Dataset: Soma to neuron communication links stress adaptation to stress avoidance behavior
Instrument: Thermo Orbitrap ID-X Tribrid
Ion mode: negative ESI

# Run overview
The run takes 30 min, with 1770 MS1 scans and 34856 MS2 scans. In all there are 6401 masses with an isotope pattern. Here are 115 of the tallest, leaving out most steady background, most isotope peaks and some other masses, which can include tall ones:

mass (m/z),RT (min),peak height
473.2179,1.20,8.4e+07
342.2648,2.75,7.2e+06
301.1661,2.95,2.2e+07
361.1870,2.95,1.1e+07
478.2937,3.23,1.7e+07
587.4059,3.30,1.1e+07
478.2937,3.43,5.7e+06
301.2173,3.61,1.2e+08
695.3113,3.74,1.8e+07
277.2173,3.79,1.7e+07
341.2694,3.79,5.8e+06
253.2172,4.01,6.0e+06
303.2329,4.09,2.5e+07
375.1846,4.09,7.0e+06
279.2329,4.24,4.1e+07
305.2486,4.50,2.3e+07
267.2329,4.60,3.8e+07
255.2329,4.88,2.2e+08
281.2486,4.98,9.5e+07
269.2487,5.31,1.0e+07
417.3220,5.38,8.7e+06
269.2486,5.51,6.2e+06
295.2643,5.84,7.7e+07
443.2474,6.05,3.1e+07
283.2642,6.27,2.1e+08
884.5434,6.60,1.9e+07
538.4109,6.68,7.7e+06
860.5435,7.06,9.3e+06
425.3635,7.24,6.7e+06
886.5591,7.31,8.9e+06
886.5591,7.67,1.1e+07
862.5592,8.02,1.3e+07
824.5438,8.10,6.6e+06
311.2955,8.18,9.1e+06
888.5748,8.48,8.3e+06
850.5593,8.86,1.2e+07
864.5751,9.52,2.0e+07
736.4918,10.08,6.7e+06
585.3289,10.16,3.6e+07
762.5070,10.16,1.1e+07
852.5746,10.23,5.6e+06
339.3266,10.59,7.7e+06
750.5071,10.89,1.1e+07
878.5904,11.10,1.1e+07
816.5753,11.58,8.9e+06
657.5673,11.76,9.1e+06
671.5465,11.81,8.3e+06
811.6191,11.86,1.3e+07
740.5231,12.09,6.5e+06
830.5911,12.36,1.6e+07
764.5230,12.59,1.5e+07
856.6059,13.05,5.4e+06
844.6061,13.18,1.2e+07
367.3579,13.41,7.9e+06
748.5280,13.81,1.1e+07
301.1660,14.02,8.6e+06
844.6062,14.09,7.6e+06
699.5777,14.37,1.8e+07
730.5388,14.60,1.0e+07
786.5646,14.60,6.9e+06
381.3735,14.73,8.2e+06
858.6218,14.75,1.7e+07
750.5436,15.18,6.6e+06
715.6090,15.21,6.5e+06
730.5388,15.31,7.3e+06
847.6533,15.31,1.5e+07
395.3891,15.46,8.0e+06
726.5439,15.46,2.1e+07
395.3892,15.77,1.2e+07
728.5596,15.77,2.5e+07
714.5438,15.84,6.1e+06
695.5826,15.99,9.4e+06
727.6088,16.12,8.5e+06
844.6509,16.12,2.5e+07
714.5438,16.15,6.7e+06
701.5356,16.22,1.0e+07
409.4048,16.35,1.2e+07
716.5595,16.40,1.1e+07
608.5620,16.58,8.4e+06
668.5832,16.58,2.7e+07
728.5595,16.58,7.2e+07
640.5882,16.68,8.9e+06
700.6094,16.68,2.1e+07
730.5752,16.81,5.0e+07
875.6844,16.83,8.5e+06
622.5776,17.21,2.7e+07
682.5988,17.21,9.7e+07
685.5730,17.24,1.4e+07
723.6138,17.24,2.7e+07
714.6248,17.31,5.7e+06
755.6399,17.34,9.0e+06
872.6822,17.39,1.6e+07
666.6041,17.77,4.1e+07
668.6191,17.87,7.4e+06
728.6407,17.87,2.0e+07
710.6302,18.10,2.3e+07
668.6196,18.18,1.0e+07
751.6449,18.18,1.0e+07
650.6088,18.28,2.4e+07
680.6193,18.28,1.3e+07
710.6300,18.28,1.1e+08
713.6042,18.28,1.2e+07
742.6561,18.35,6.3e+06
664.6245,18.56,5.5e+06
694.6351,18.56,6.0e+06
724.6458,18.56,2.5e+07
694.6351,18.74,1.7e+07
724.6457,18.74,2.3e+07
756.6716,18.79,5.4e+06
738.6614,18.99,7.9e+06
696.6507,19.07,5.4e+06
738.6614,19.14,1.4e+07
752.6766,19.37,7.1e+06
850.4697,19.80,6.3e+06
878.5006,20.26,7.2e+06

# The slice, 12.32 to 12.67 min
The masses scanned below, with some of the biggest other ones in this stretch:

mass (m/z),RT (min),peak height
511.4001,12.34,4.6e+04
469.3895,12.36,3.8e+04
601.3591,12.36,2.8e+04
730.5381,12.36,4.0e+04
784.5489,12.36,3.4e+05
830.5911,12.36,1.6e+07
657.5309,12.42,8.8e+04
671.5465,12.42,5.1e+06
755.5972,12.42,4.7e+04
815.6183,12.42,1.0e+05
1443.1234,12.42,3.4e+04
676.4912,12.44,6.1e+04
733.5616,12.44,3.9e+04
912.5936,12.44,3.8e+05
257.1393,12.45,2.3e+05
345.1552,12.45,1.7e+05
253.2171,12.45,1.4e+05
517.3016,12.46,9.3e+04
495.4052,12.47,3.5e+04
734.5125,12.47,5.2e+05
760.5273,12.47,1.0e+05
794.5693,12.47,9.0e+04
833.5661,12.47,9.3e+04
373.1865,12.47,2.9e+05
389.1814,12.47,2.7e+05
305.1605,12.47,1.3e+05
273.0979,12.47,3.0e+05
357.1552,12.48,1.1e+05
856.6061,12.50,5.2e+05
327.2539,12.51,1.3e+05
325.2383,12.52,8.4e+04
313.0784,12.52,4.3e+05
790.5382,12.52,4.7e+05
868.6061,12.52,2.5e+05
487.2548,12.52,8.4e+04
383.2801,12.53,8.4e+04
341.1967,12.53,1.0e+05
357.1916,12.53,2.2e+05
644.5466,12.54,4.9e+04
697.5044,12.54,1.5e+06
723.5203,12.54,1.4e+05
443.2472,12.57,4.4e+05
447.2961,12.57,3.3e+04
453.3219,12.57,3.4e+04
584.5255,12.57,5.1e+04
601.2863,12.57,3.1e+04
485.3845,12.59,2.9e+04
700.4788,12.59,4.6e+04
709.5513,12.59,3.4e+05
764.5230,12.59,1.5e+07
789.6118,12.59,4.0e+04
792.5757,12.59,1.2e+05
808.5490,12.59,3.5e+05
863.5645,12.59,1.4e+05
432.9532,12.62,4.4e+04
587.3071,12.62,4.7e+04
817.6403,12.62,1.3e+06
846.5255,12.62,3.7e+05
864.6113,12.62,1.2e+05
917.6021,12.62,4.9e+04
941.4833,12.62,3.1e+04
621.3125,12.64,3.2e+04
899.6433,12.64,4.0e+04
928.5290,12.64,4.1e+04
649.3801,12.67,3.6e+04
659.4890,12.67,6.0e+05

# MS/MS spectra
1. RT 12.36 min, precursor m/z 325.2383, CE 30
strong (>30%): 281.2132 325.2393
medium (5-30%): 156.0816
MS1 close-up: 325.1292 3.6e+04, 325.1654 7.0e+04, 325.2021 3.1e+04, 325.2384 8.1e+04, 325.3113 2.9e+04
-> Ion formula C19H33O4-; adduct and structure open. This scan alone may not settle the call. The spectrum may be mixed.
Annotated peaks: 281.2132: C17H29O3- | 325.2393: precursor

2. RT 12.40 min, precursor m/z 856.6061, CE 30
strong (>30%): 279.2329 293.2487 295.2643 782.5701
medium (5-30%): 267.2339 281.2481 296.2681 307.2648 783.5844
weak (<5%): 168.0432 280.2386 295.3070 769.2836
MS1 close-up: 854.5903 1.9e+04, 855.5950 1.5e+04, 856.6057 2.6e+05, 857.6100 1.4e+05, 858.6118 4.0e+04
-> phosphatidylcholine; PC 18:2_19:1; C45H84NO8P; [M+CH3COO]-. Chain lengths come from the fragments; sn-positions and double-bond positions are open.
Annotated peaks: 267.2339: C17H31O2- | 279.2329: C18H31O2- | 281.2481: C18H33O2- | 293.2487: C19H33O2- | 295.2643: C19H35O2- | 307.2648: C20H35O2- | 782.5701: C44H81NO8P-

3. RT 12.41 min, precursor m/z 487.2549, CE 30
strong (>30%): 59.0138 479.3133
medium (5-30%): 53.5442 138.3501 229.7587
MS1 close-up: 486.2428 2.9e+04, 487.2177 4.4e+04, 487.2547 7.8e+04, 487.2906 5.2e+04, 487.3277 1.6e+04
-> Best ion formula, uncertain: C24H39O10-. This scan alone may not settle the call. Much of the strong signal is not assigned to this ion. The spectrum may be mixed.

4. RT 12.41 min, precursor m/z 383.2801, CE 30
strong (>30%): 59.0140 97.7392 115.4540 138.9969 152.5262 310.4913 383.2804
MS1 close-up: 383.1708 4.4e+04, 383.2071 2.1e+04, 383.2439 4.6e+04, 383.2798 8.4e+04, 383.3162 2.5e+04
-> Ion formula C22H39O5-; adduct and structure open. This scan alone may not settle the call. Much of the strong signal is not assigned to this ion. The spectrum may be mixed.

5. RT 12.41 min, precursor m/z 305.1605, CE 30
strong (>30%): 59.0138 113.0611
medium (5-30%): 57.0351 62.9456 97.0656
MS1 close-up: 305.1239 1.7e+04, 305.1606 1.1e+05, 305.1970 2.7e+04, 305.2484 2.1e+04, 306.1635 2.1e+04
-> Best ion formula, uncertain: C14H25O7-.
Annotated peaks: 57.0351: C3H5O- | 59.0138: C2H3O2- | 97.0656: C6H9O- | 113.0611: C6H9O2-

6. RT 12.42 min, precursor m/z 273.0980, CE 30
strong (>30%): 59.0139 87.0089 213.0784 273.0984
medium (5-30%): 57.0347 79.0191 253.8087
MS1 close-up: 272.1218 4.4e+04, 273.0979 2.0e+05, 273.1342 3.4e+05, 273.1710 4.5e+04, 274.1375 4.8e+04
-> Ion formula C12H17O7-; adduct and structure open.
Annotated peaks: 57.0347: C3H5O- | 59.0139: C2H3O2- | 79.0191: C5H3O- | 87.0089: C3H3O3- | 273.0984: precursor

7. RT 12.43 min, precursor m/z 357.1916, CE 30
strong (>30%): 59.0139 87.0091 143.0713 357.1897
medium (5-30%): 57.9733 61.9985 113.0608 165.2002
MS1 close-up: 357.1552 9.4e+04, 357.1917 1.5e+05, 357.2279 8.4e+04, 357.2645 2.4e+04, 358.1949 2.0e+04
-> Ion formula C18H29O7-; adduct and structure open.
Annotated peaks: 59.0139: C2H3O2- | 87.0091: C3H3O3- | 113.0608: C6H9O2- | 143.0713: C7H11O3- | 357.1897: precursor

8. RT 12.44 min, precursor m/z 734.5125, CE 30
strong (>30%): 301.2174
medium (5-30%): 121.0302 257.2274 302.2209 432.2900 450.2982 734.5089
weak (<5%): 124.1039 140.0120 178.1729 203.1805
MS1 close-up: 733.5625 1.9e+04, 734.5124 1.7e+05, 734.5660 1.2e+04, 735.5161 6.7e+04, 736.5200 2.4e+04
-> Best ion formula, uncertain: C42H73NO7P-.
Annotated peaks: 121.0302: C7H5O2- | 140.0120: C2H7NO4P- | 257.2274: C19H29- | 301.2174: C20H29O2- | 450.2982: C22H45NO6P- | 734.5089: precursor

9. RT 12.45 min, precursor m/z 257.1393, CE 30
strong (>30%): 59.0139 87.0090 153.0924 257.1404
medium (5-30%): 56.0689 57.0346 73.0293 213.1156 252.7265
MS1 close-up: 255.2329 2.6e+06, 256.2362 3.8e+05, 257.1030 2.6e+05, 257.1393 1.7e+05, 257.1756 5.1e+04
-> Ion formula C13H21O5-; adduct and structure open.
Annotated peaks: 57.0346: C3H5O- | 59.0139: C2H3O2- | 73.0293: C3H5O2- | 87.0090: C3H3O3- | 153.0924: C9H13O2- | 257.1404: precursor

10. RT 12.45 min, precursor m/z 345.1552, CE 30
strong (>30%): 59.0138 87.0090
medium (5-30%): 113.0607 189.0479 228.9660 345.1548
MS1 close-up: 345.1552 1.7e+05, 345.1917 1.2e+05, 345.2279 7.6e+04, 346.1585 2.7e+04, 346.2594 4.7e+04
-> Ion formula C16H25O8-; adduct and structure open.
Annotated peaks: 59.0138: C2H3O2- | 87.0090: C3H3O3- | 113.0607: C6H9O2- | 345.1548: precursor

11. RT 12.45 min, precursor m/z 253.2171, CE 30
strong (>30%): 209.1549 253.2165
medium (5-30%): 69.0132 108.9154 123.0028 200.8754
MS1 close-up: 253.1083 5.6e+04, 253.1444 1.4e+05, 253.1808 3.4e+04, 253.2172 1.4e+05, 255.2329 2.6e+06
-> Ion formula C16H29O2-; adduct and structure open. Possibly formed in the source.
Annotated peaks: 209.1549: C13H21O2- | 253.2165: precursor

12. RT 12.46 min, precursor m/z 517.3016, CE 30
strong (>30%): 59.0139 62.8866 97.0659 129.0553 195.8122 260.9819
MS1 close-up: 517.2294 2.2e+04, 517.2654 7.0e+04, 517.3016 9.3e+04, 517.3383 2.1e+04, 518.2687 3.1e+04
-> Best ion formula, uncertain: C26H45O10-. This ion alone may not settle the call. The spectrum may be mixed.
Annotated peaks: 59.0139: C2H3O2- | 97.0659: C6H9O- | 129.0553: C6H9O3-

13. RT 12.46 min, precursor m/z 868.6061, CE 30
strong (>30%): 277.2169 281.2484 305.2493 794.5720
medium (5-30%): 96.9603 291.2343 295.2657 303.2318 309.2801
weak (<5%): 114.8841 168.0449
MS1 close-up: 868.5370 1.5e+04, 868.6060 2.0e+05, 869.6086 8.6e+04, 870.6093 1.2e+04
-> PC 38:4, C46H84NO8P, [M+CH3COO]-; phosphatidylcholine by its class-specific fragments. Sum composition; the individual chains are not resolved.
Annotated peaks: 168.0449: C11H6NO- | 277.2169: C18H29O2- | 281.2484: C18H33O2- | 305.2493: C20H33O2- | 309.2801: C20H37O2- | 794.5720: C45H81NO8P-

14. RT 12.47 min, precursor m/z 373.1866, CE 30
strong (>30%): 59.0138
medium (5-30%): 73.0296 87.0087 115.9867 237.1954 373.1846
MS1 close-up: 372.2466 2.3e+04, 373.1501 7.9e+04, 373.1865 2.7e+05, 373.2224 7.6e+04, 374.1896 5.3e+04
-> Ion formula C18H29O8-; adduct and structure open.
Annotated peaks: 59.0138: C2H3O2- | 73.0296: C3H5O2- | 87.0087: C3H3O3- | 373.1846: precursor

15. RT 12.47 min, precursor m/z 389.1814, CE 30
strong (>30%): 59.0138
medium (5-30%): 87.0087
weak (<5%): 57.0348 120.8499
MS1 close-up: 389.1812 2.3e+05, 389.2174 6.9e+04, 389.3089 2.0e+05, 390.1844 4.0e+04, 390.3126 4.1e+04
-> Ion formula C18H29O9-; adduct and structure open.
Annotated peaks: 57.0348: C3H5O- | 59.0138: C2H3O2- | 87.0087: C3H3O3-

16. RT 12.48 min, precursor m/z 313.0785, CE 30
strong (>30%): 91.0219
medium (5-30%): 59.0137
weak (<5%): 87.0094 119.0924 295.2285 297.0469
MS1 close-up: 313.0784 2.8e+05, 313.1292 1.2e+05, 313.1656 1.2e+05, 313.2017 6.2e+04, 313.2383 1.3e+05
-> Tentative formulas, best first: C11H21O6S2-, score 0.69. Top candidate: [M-H]- of C11H22O6S2. Under C11H21O6S2-: peaks explained: 297.0469 C10H17O6S2-, 91.0219 C3H7OS-, 59.0137 C2H3O2-. The spectrum may be mixed.

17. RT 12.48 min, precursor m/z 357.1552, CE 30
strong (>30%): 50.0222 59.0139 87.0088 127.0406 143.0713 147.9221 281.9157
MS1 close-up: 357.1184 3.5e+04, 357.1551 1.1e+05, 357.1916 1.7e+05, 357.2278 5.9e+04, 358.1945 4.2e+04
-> Ion formula C17H25O8-; adduct and structure open.
Annotated peaks: 59.0139: C2H3O2- | 87.0088: C3H3O3- | 127.0406: C6H7O3- | 143.0713: C7H11O3-

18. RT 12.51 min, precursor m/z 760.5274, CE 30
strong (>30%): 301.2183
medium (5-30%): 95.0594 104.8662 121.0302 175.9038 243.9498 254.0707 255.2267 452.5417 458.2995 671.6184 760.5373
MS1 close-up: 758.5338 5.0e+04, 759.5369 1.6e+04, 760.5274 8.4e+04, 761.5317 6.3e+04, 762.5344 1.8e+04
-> Best ion formula, uncertain: C44H75NO7P-.
Annotated peaks: 121.0302: C7H5O2- | 254.0707: C12H15O4P-• | 301.2183: C20H29O2- | 760.5373: precursor

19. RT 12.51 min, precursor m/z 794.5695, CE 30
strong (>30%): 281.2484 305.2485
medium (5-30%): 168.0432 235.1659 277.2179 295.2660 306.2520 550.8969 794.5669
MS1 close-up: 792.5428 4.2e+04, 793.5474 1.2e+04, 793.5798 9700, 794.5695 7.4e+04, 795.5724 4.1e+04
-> Likely formula C45H82NO8P ([M-H]-, ion C45H81NO8P-). Class: Glycerophospholipids.
Annotated peaks: 168.0432: C4H11NO4P- | 277.2179: C18H29O2- | 281.2484: C18H33O2- | 305.2485: C20H33O2- | 794.5669: precursor
Structure candidates for C45H82NO8P [M-H]-, most likely first: PE-NMe2(20:3(5Z,8Z,11Z)/18:1(11Z)), CCCCCCC=CCCCCCCCCCC(=O)OC(COC(=O)CCCC=CCC=CCC=CCCCCCCCC)COP(=O)(O)OCCN(C)C (0.20) | PE-NMe2(18:1(11Z)/20:3(8Z,11Z,14Z)), CCCCCC=CCC=CCC=CCCCCCCC(=O)OC(COC(=O)CCCCCCCCCC=CCCCCCC)COP(=O)(O)OCCN(C)C (0.16) | not listed (0.64)

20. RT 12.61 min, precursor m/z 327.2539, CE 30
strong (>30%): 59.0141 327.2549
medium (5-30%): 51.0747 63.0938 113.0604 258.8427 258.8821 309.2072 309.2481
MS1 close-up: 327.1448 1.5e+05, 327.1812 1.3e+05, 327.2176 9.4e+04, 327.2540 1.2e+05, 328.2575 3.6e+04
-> Ion formula C19H35O4-; adduct and structure open. This scan alone may not settle the call. The spectrum may be mixed.

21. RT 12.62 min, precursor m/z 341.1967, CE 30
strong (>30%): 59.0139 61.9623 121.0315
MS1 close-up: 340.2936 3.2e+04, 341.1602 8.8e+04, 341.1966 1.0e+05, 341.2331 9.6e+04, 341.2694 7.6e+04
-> Best ion formula, uncertain: C18H29O6-. The spectrum may be mixed.

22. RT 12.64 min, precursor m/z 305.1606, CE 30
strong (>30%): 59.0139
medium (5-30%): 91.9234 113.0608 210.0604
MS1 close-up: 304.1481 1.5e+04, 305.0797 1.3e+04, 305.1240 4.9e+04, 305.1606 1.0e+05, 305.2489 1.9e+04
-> Best ion formula, uncertain: C14H25O7-. The spectrum may be mixed.
Annotated peaks: 59.0139: C2H3O2- | 113.0608: C6H9O2-

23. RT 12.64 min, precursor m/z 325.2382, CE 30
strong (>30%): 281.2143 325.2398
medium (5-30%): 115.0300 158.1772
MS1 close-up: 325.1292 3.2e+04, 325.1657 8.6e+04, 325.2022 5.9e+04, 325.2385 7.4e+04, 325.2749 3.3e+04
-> Ion formula C19H33O4-; adduct and structure open. This scan alone may not settle the call. The spectrum may be mixed.

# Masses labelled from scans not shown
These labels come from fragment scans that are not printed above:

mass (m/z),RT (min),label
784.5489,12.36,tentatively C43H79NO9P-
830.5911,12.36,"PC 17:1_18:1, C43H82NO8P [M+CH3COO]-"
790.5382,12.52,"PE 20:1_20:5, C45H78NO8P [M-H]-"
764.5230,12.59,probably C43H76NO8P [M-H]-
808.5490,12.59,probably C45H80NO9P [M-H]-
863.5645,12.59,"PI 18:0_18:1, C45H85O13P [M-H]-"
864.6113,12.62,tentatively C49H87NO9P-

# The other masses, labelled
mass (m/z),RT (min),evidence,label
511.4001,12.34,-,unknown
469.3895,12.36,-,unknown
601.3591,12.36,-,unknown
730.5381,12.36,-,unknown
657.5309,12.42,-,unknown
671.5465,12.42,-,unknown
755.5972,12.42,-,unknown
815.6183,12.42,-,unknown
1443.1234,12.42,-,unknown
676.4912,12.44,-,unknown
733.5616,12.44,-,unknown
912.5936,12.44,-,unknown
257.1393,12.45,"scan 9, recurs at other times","C13H21O5- (perhaps background, or a peak's tail)"
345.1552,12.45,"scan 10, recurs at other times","C16H25O8- (perhaps background, or a peak's tail)"
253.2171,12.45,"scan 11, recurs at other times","C16H29O2- (perhaps background, or a peak's tail)"
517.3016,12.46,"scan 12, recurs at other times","tentatively C26H45O10- (the spectrum may be mixed) (perhaps background, or a peak's tail)"
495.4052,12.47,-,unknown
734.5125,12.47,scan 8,tentatively C42H73NO7P-
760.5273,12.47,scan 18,tentatively C44H75NO7P-
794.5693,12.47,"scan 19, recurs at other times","probably C45H82NO8P [M-H]- (perhaps background, or a peak's tail)"
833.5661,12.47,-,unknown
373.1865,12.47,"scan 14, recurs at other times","C18H29O8- (perhaps background, or a peak's tail)"
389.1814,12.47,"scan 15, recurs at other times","C18H29O9- (perhaps background, or a peak's tail)"
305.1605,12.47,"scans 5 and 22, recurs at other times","tentatively C14H25O7- (perhaps background, or a peak's tail)"
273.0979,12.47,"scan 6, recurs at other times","C12H17O7- (perhaps background, or a peak's tail)"
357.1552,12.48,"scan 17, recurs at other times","C17H25O8- (perhaps background, or a peak's tail)"
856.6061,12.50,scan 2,"PC 18:2_19:1, C45H84NO8P [M+CH3COO]-"
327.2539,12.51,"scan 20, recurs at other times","probably C19H35O4- (the spectrum may be mixed) (perhaps background, or a peak's tail)"
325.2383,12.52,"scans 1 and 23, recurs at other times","probably C19H33O4- (the spectrum may be mixed) (perhaps background, or a peak's tail)"
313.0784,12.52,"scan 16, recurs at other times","unknown (perhaps background, or a peak's tail)"
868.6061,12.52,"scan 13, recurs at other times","PC 38:4, C46H84NO8P [M+CH3COO]- (perhaps background, or a peak's tail)"
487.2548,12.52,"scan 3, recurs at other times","tentatively C24H39O10- (the spectrum may be mixed) (perhaps background, or a peak's tail)"
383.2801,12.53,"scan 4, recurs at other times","probably C22H39O5- (the spectrum may be mixed) (perhaps background, or a peak's tail)"
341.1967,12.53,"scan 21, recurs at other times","tentatively C18H29O6- (the spectrum may be mixed) (perhaps background, or a peak's tail)"
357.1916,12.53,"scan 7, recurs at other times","C18H29O7- (perhaps background, or a peak's tail)"
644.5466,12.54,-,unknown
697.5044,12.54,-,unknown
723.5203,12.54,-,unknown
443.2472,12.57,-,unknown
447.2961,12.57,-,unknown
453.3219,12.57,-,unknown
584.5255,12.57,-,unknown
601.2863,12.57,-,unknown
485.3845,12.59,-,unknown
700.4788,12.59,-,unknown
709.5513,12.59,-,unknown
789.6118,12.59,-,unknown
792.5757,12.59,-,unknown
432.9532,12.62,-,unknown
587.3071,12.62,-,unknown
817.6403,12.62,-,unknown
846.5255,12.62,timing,probably [M-H+CH3COONa]- of the molecule that gives 764.5230 (C43H76NO8P)
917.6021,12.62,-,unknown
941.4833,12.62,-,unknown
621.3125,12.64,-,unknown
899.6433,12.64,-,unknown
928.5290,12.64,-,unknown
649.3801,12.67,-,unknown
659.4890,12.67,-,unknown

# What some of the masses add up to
- At 12.59 min, 2 masses probably come from one molecule, C43H76NO8P: 764.5230 [M-H]- and 846.5255 [M-H+CH3COONa]-.